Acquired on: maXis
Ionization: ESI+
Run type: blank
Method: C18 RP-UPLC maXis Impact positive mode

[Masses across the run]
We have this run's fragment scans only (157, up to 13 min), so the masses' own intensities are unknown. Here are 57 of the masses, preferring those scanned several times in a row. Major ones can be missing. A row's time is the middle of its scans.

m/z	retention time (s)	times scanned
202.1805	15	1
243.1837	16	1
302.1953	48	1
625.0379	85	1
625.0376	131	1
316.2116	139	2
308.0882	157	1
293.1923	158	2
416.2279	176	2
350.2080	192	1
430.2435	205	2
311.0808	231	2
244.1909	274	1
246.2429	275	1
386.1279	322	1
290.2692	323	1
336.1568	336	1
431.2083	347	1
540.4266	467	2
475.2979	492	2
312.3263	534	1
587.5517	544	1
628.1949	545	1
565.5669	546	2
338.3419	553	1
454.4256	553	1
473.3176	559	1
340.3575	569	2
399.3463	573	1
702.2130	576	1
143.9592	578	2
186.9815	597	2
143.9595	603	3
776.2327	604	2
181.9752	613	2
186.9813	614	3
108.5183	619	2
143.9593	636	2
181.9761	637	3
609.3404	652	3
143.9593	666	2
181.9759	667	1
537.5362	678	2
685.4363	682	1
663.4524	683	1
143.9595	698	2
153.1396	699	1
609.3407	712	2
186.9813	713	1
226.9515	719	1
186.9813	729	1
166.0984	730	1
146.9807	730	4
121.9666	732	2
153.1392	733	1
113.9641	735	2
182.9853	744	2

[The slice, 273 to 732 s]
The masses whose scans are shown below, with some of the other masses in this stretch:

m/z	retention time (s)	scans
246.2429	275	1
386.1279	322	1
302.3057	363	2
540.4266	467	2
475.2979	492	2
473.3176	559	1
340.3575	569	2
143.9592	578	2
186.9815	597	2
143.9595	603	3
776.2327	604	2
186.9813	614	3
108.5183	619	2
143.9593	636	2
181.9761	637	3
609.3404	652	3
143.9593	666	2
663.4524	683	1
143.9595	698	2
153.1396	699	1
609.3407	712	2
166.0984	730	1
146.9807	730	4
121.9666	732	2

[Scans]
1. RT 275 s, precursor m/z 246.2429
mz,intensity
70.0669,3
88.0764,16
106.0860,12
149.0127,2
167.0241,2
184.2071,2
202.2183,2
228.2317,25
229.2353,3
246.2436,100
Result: Ion formula C14H32NO2+; adduct and structure open.
Peak assignments:
184.2071 C12H26N+
202.2183 C12H28NO+
228.2317 C14H30NO+
246.2436 precursor

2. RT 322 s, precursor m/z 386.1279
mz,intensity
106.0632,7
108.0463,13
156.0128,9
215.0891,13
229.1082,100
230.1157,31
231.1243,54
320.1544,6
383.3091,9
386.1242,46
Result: Likely formula C18H19N5O3S ([M+H]+, ion C18H20N5O3S+).
Ranked candidates for C18H19N5O3S [M+H]+:
Nc1ccc(S(=O)(=O)Nc2nc3ccccc3nc2N2CCOCC2)cc1 (0.11)
other (0.89)
Peak assignments:
156.0128 C6H6NO2S+
215.0891 C14H15S+
229.1082 C12H13N4O+
230.1157 C14H16NO2+
231.1243 C12H15N4O+
320.1544 C18H18N5O+

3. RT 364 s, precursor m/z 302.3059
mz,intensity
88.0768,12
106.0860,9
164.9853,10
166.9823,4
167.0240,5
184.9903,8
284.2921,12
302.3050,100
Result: Likely formula C18H39NO2 ([M+H]+, ion C18H40NO2+).
Ranked candidates:
2,2'-(Tetradecylimino)diethanol, CCCCCCCCCCCCCCN(CCO)CCO as [M+H]+ (0.32)
stearic acid, CCCCCCCCCCCCCCCCCC(=O)O as [M+NH4]+ (0.27)
other (0.41)
Peak assignments:
88.0768 C4H10NO+
106.0860 C4H12NO2+
284.2921 C18H38NO+
302.3050 precursor

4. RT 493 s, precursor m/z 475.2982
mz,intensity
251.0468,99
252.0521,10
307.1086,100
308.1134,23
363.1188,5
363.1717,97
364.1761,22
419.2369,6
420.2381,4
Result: Likely formula C28H43O4P ([M+H]+, ion C28H44O4P+). Likely class: Organic phosphoric acids and derivatives.
Peak assignments:
307.1086 C16H20O4P+
363.1717 C20H28O4P+
419.2369 C24H36O4P+

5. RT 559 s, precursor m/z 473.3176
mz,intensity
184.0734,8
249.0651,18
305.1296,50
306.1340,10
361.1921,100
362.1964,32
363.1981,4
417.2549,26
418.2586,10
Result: Likely formula C29H45O3P ([M+H]+, ion C29H46O3P+). Likely class: Benzene and substituted derivatives.
Ranked candidates for C29H45O3P [M+H]+:
CC(C)(C)c1ccc(OP(C)(=O)Oc2ccc(C(C)(C)C)cc2C(C)(C)C)c(C(C)(C)C)c1 (0.25)
bis(2,4-ditert-butylphenyl) methyl phosphite, COP(Oc1ccc(C(C)(C)C)cc1C(C)(C)C)Oc1ccc(C(C)(C)C)cc1C(C)(C)C (0.14)
Cc1cc(C(C)(C)C)c(OP(O)Oc2ccc(C(C)(C)C)cc2C(C)(C)C)c(C(C)(C)C)c1 (0.11)
other (0.50)
Peak assignments:
249.0651 C13H14O3P+
305.1296 C17H22O3P+
361.1921 C21H30O3P+
417.2549 C25H38O3P+

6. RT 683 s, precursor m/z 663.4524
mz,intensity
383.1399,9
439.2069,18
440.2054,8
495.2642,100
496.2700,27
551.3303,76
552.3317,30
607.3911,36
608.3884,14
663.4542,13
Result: Putatively Tris(2,4-di-tert-butylphenyl)phosphate (C42H63O4P, [M+H]+): CC(C)(C)c1ccc(OP(=O)(Oc2ccc(C(C)(C)C)cc2C(C)(C)C)Oc2ccc(C(C)(C)C)cc2C(C)(C)C)c(C(C)(C)C)c1 Isomers are not excluded.
Peak assignments:
383.1399 C22H24O4P+
439.2069 C26H32O4P+
495.2642 C30H40O4P+
551.3303 C34H48O4P+
607.3911 C38H56O4P+
663.4542 precursor

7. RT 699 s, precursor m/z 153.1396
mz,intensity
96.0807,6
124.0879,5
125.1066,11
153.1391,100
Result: Ion formula C9H17N2+; adduct and structure open. Likely class: Azepanes.
Peak assignments:
96.0807 C6H10N+
125.1066 C7H13N2+
153.1391 precursor

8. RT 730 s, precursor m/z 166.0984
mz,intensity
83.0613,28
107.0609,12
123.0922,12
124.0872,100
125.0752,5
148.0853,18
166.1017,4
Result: Likely formula C8H11N3O ([M+H]+, ion C8H12N3O+).
Ranked candidates for C8H11N3O [M+H]+:
N-(2,5-dimethylpyrimidin-4-yl)acetamide, CC(=O)Nc1nc(C)ncc1C (in silico) (0.05)
N-(4,6-dimethylpyrimidin-2-yl)acetamide, CC(=O)Nc1nc(C)cc(C)n1 (0.04)
CC(=O)Nc1cnc(C)nc1C (in silico) (0.03)
other (0.88)
Peak assignments:
83.0613 C4H7N2+
107.0609 C6H7N2+
123.0922 C7H11N2+
124.0872 C6H10N3+

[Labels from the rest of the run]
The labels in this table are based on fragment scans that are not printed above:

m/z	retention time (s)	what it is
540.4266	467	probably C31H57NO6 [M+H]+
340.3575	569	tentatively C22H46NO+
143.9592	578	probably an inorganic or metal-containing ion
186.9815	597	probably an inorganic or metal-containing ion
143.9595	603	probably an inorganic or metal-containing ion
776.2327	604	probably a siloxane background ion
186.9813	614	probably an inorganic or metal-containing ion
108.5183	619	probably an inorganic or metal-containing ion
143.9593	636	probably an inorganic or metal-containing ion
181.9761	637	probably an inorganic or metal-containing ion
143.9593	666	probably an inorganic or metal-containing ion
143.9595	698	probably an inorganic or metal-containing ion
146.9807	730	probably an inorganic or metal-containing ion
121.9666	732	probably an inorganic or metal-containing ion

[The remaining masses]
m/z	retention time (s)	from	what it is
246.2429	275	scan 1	C14H32NO2+
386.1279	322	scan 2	probably C18H19N5O3S [M+H]+
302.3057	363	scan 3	probably C18H39NO2 [M+H]+
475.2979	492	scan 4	probably C28H43O4P [M+H]+
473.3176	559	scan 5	probably C29H45O3P [M+H]+
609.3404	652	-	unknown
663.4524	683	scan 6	putatively Tris(2,4-di-tert-butylphenyl)phosphate, C42H63O4P [M+H]+, usually a lab contaminant
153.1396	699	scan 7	C9H17N2+
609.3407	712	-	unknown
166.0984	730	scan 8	probably C8H11N3O [M+H]+